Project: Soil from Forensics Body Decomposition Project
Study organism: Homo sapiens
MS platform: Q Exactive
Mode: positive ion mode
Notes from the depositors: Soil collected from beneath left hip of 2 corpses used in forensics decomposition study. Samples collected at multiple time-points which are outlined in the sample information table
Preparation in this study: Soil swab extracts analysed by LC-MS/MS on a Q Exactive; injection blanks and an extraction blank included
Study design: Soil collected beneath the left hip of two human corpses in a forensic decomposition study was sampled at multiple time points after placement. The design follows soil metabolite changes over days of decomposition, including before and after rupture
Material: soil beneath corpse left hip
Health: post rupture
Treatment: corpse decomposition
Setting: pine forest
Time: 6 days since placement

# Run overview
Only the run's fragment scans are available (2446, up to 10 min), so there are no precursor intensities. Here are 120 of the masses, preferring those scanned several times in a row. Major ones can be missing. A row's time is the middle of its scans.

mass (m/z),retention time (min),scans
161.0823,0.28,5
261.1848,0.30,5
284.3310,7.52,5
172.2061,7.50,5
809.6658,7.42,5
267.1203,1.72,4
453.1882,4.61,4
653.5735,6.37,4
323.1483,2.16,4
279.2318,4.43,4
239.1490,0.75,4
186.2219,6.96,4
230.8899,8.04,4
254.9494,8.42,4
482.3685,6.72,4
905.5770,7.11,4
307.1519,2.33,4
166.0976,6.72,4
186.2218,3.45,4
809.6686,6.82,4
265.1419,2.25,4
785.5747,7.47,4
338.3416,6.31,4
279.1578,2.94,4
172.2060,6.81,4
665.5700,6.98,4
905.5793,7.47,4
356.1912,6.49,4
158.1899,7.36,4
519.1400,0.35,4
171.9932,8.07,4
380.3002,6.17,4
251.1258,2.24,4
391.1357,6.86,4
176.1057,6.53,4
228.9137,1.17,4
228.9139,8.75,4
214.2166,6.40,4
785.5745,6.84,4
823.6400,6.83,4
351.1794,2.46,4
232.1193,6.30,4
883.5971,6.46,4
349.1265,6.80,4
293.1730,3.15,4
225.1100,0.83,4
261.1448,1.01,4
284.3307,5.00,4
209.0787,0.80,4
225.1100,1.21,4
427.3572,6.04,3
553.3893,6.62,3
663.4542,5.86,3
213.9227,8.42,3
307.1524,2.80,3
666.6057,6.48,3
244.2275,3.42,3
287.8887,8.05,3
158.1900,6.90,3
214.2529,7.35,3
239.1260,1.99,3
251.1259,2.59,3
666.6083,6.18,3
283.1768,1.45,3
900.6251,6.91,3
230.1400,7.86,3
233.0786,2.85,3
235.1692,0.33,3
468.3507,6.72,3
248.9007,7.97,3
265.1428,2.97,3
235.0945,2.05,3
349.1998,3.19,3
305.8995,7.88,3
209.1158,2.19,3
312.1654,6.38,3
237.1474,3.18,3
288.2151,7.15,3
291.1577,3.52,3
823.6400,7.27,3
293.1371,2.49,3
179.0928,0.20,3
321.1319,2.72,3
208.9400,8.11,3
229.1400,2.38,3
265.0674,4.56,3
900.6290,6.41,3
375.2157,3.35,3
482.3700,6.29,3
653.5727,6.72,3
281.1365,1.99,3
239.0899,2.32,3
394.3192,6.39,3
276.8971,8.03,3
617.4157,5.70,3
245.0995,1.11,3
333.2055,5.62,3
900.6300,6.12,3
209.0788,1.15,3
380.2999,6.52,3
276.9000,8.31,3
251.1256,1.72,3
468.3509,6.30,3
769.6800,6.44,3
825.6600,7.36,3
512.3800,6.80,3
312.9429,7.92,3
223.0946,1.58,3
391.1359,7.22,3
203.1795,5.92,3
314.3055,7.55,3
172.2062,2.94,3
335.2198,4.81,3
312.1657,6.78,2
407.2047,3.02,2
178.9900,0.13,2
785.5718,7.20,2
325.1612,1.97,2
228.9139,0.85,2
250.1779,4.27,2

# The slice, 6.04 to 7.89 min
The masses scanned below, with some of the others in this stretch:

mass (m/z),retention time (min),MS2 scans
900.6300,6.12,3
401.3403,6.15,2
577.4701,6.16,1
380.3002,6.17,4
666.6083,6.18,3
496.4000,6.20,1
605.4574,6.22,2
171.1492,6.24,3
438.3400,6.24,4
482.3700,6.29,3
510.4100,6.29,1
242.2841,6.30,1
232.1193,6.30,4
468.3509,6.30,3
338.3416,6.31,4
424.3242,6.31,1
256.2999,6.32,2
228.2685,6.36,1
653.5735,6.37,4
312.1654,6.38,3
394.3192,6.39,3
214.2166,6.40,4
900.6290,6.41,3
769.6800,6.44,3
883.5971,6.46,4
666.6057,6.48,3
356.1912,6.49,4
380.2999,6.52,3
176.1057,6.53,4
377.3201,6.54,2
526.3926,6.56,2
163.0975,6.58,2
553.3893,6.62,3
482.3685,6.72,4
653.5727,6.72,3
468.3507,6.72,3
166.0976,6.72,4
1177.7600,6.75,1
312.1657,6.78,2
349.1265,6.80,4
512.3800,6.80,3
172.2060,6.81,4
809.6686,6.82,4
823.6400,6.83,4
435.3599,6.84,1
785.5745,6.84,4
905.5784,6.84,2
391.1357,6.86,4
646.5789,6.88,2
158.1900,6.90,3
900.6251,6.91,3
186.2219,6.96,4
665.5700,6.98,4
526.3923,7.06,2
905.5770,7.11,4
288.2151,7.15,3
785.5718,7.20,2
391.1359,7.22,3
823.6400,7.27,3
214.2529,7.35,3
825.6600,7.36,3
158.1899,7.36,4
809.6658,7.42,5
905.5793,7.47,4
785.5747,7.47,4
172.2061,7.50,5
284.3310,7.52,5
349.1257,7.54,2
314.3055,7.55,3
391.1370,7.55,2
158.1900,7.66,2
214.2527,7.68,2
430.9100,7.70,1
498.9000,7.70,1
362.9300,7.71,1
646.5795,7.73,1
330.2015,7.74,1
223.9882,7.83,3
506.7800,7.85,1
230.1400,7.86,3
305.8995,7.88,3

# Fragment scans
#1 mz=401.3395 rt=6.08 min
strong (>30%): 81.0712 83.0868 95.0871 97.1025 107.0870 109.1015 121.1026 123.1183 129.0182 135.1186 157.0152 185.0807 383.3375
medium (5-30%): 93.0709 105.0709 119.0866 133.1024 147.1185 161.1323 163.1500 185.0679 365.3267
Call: By mass alone: 161.1323 C12H17+, 133.1024 C10H13+, 119.0866 C9H11+, 109.1015 C8H13+, 105.0709 C8H9+, 93.0709 C7H9+.

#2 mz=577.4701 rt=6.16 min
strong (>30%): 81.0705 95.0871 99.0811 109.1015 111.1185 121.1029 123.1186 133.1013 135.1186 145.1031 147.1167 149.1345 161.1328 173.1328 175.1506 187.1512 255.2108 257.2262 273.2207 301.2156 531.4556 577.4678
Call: By mass alone: 173.1328 C13H17+, 161.1328 C12H17+, 147.1167 C11H15+, 133.1013 C10H13+, 109.1015 C8H13+, 99.0811 C6H11O+, 81.0705 C6H9+.

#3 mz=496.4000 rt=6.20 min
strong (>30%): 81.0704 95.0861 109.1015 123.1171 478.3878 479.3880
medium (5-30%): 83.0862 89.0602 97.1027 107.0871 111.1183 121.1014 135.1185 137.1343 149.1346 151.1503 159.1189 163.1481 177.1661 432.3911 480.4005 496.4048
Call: By mass alone: 163.1481 C12H19+, 123.1171 C9H15+, 121.1014 C9H13+, 109.1015 C8H13+, 95.0861 C7H11+, 89.0602 C4H9O2+, 83.0862 C6H11+, 81.0704 C6H9+. Commonly read as 89.0602 (polyethylene glycol unit), though other structures fit.

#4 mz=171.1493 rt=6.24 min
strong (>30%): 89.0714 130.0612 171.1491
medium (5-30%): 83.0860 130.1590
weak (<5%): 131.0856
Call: Ion C9H19N2O+, likely [M+H]+ of C9H18N2O; structure open.

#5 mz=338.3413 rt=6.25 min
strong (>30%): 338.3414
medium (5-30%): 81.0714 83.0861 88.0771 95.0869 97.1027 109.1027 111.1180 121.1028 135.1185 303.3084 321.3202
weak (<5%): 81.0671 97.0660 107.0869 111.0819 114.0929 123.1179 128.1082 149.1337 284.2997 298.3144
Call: Composition C22H44NO+; not identified further. This scan alone may not settle the call.

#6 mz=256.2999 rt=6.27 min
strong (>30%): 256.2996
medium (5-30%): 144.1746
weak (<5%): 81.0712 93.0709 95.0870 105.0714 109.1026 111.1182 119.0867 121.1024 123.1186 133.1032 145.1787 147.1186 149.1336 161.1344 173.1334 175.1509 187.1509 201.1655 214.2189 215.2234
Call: Composition C17H38N+; not identified further. This scan alone may not settle the call.

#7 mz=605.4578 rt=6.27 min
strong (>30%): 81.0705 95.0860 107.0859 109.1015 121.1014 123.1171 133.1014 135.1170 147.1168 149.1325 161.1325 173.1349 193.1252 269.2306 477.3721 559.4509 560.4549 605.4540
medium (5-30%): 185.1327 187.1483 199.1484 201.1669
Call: Ion formula probably C40H61O4+.
Assigned peaks:
81.0705: C6H9+
95.0860: C7H11+
107.0859: C8H11+
109.1015: C8H13+
121.1014: C9H13+
123.1171: C9H15+
133.1014: C10H13+
135.1170: C10H15+
147.1168: C11H15+
149.1325: C11H17+
161.1325: C12H17+
185.1327: C14H17+
187.1483: C14H19+
199.1484: C15H19+
477.3721: C33H49O2+
559.4509: C39H59O2+ (loss of CH2O2)
605.4540: precursor

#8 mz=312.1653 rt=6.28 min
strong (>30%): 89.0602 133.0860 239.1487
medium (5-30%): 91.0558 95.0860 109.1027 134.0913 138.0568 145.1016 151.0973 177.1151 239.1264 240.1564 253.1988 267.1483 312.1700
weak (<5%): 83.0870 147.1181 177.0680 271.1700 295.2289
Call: Candidate ion formulas, none certain: C12H26NO8+ 0.52. If right, neutral C12H22O8, [M+NH4]+. Assuming C12H26NO8+: peaks explained: 239.1487 C10H23O6+, 151.0973 C6H15O4+, 147.1181 C11H15+, 145.1016 C11H13+, 133.0860 C6H13O3+, 95.0860 C7H11+, 89.0602 C4H9O2+.

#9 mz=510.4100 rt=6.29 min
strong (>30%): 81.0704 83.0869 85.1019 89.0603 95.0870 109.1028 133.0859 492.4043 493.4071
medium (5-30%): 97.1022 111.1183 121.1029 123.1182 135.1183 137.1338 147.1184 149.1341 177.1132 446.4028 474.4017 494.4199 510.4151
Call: By mass alone: 137.1338 C10H17+, 97.1022 C7H13+, 89.0603 C4H9O2+, 85.1019 C6H13+, 81.0704 C6H9+. Commonly read as 89.0603 (polyethylene glycol unit), though other structures fit.

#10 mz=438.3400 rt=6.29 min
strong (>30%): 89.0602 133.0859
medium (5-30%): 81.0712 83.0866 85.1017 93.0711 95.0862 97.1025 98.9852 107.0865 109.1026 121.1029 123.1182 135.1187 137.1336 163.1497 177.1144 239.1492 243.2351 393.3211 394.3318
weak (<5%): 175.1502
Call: Neutral losses: CH3NO to 393.3211. By mass alone: 137.1336 C10H17+, 107.0865 C8H11+, 95.0862 C7H11+, 93.0711 C7H9+, 89.0602 C4H9O2+, 85.1017 C6H13+, 83.0866 C6H11+. Commonly read as 89.0602 (polyethylene glycol unit), though other structures fit. Candidate ion formulas, none certain: C22H48NO7+ 0.10.

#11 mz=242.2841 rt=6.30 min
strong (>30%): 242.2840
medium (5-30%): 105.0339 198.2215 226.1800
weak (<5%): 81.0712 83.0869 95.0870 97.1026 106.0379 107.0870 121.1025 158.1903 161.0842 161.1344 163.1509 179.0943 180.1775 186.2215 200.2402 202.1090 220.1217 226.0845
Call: Ion formula probably C16H36N+. This spectrum alone may not be enough to confirm it.

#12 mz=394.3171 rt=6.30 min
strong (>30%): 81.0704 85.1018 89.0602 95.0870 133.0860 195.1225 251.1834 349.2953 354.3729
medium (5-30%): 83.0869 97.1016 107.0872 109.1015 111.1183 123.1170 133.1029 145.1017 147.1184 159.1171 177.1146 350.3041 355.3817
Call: Ion C20H44NO6+, likely [M+NH4]+ of C20H40O6; structure open. This scan alone may not settle the call.
Assigned peaks:
81.0704: C6H9+
85.1018: C6H13+
89.0602: C4H9O2+
97.1016: C7H13+
109.1015: C8H13+
123.1170: C9H15+
133.0860: C6H13O3+
145.1017: C11H13+
159.1171: C12H15+
177.1146: C11H15NO+•
195.1225: C8H19O5+
349.2953: C19H41O5+ (loss of CH3NO)

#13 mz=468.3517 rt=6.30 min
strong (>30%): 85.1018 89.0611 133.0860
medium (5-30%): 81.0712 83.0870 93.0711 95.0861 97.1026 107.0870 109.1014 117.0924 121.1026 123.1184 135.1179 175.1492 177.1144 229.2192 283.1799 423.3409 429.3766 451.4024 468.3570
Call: By mass alone: 135.1179 C10H15+, 109.1014 C8H13+, 95.0861 C7H11+, 93.0711 C7H9+, 85.1018 C6H13+.

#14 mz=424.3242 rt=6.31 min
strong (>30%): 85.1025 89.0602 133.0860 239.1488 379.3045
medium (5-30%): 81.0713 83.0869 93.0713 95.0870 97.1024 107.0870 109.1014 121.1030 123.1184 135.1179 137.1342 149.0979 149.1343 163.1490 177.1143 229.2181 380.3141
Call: Neutral losses: CH3NO to 379.3045. By mass alone: 163.1490 C12H19+, 135.1179 C10H15+, 109.1014 C8H13+, 97.1024 C7H13+, 89.0602 C4H9O2+. Commonly read as 89.0602 (polyethylene glycol unit), though other structures fit. Candidate ion formulas, none certain: C21H46NO7+ 0.09.

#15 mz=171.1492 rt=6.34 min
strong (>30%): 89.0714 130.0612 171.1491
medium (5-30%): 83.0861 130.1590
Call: Ion C9H19N2O+, likely [M+H]+ of C9H18N2O; structure open.

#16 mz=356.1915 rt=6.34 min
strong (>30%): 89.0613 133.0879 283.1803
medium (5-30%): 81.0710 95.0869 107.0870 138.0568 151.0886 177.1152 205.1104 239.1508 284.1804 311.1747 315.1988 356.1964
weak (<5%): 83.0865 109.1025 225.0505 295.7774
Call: Ion formula probably C14H30NO9+. This spectrum alone may not be enough to confirm it. Much of the strong signal is not assigned to this ion.

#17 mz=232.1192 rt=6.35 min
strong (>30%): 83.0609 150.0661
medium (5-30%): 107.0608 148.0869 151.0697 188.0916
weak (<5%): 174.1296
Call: Ion C11H14N5O+, likely [M+H]+ of C11H13N5O; structure open.
Assigned peaks:
83.0609: C4H7N2+
107.0608: C6H7N2+
148.0869: C8H10N3+ (loss of C3H4N2O)
150.0661: C7H8N3O+ (loss of C4H6N2)

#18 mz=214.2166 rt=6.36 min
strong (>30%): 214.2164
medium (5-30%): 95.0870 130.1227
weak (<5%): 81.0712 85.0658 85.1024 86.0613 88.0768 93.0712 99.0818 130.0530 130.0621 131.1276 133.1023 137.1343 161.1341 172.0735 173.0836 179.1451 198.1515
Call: Ion C13H28NO+, likely [M+H]+ of C13H27NO; structure open.
Assigned peaks:
85.0658: C5H9O+
85.1024: C6H13+
88.0768: C4H10NO+
130.1227: C7H16NO+ (loss of C6H12)
214.2164: precursor

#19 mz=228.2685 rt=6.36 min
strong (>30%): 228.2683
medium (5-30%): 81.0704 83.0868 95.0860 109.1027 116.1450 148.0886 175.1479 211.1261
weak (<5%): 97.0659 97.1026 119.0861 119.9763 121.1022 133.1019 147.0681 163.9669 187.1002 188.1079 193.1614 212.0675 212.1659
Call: Composition C15H34N+; not identified further.

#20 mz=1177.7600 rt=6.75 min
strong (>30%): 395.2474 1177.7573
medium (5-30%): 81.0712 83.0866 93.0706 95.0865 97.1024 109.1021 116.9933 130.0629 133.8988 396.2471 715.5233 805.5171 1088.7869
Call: By mass alone: 109.1021 C8H13+, 97.1024 C7H13+, 95.0865 C7H11+, 93.0706 C7H9+, 83.0866 C6H11+.

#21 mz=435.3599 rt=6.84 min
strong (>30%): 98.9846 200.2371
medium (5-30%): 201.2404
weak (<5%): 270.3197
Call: [M+H]+ of C24H51O4P; a weak lead is Tris(2-ethylhexyl)phosphate, CCCCC(CC)COP(=O)(OCC(CC)CCCC)OCC(CC)CCCC or something close to it.
Chance of each structure for C24H51O4P [M+H]+:
Tris(2-ethylhexyl)phosphate, CCCCC(CC)COP(=O)(OCC(CC)CCCC)OCC(CC)CCCC, p=0.46
other, p=0.54
Assigned peaks:
98.9846: H4O4P+

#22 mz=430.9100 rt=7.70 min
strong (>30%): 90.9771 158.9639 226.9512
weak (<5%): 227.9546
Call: Likely salt cluster ion.

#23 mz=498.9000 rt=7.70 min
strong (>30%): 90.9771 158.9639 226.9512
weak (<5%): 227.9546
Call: Likely salt cluster ion.

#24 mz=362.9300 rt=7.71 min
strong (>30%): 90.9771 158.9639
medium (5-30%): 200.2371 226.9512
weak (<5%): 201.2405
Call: Likely salt cluster ion.

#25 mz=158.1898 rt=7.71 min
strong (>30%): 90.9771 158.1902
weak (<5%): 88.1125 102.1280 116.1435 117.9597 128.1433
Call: By mass alone: 128.1433 C8H18N+, 102.1280 C6H16N+.

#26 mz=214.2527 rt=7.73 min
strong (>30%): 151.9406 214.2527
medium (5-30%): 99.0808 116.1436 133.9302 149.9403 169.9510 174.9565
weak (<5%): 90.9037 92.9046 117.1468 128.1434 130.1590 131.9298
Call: Ion C14H32N+, likely [M+H]+ of C14H31N; structure open.

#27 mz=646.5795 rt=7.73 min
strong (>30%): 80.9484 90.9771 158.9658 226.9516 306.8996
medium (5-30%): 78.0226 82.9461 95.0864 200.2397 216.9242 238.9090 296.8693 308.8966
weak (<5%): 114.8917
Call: Likely inorganic or metal-containing ion.

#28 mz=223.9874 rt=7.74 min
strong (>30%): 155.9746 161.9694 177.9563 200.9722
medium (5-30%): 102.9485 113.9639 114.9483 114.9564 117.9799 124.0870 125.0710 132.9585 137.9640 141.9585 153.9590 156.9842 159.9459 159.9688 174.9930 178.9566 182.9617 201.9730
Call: Likely inorganic or metal-containing ion.

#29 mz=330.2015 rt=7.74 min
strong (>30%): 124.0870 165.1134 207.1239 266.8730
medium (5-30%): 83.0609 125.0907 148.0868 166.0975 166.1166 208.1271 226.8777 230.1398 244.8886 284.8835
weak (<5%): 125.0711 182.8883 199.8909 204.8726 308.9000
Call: By mass alone: 166.0975 C8H12N3O+, 148.0868 C8H10N3+, 83.0609 C4H7N2+. Candidate ion formulas, none certain: C15H28N3O5+ 0.21.

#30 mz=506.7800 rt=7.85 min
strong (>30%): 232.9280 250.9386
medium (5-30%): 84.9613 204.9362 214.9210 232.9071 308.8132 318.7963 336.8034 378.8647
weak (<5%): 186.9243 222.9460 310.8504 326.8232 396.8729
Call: Likely inorganic or metal-containing ion.

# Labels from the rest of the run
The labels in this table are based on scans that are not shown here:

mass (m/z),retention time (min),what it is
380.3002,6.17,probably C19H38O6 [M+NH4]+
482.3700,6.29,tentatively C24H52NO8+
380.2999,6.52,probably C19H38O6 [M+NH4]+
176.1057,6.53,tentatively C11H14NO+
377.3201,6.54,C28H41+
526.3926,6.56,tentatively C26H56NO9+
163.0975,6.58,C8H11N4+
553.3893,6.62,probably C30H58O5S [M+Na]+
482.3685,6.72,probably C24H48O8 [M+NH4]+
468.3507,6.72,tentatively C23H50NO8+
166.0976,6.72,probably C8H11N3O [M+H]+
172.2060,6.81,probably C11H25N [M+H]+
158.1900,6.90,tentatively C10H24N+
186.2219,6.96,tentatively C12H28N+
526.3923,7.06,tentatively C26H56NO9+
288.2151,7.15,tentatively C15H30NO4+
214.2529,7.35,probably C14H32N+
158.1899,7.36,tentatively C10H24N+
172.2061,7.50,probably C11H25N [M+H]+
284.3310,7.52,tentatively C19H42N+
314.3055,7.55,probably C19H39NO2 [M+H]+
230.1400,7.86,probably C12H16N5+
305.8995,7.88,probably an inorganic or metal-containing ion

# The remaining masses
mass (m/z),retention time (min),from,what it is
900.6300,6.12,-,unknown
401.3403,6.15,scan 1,unknown
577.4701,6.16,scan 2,unknown
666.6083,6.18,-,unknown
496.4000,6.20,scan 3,unknown
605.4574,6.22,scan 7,tentatively C40H61O4+
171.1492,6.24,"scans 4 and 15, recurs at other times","probably C9H18N2O [M+H]+ (perhaps background, or a peak's tail)"
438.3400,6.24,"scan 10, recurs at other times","unknown (perhaps background, or a peak's tail)"
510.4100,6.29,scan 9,unknown
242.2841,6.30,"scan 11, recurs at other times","tentatively C16H36N+ (perhaps background, or a peak's tail)"
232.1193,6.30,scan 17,probably C11H13N5O [M+H]+
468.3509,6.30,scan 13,unknown
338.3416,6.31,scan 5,probably C22H44NO+
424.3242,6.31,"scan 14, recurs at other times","unknown (perhaps background, or a peak's tail)"
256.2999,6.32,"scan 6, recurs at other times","probably C17H38N+ (perhaps background, or a peak's tail)"
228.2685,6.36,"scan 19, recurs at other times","probably C15H34N+ (perhaps background, or a peak's tail)"
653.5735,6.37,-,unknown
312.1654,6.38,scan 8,unknown
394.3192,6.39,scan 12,probably C20H40O6 [M+NH4]+
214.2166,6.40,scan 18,probably C13H27NO [M+H]+
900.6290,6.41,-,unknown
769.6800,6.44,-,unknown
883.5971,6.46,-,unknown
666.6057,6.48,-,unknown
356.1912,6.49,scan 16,tentatively C14H30NO9+ (the spectrum may be mixed)
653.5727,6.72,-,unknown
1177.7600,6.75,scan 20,unknown
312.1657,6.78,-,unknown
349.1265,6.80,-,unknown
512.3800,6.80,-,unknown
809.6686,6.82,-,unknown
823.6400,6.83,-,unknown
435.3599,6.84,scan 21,"tentatively Tris(2-ethylhexyl)phosphate or an isomer, C24H51O4P [M+H]+, usually a lab contaminant"
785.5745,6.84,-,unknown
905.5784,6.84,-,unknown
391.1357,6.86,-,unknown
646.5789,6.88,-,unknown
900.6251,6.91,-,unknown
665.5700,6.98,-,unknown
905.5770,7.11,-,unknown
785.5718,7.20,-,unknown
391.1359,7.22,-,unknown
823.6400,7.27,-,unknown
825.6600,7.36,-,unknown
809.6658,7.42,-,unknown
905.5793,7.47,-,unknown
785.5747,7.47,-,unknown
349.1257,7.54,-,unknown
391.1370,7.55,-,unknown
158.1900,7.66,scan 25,unknown
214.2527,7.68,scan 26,probably C14H31N [M+H]+
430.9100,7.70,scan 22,probably a salt cluster ion
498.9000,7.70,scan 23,probably a salt cluster ion
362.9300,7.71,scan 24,probably a salt cluster ion
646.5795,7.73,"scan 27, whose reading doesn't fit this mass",unknown
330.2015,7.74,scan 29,unknown
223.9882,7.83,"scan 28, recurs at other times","probably an inorganic or metal-containing ion (perhaps background, or a peak's tail)"
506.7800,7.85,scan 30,probably an inorganic or metal-containing ion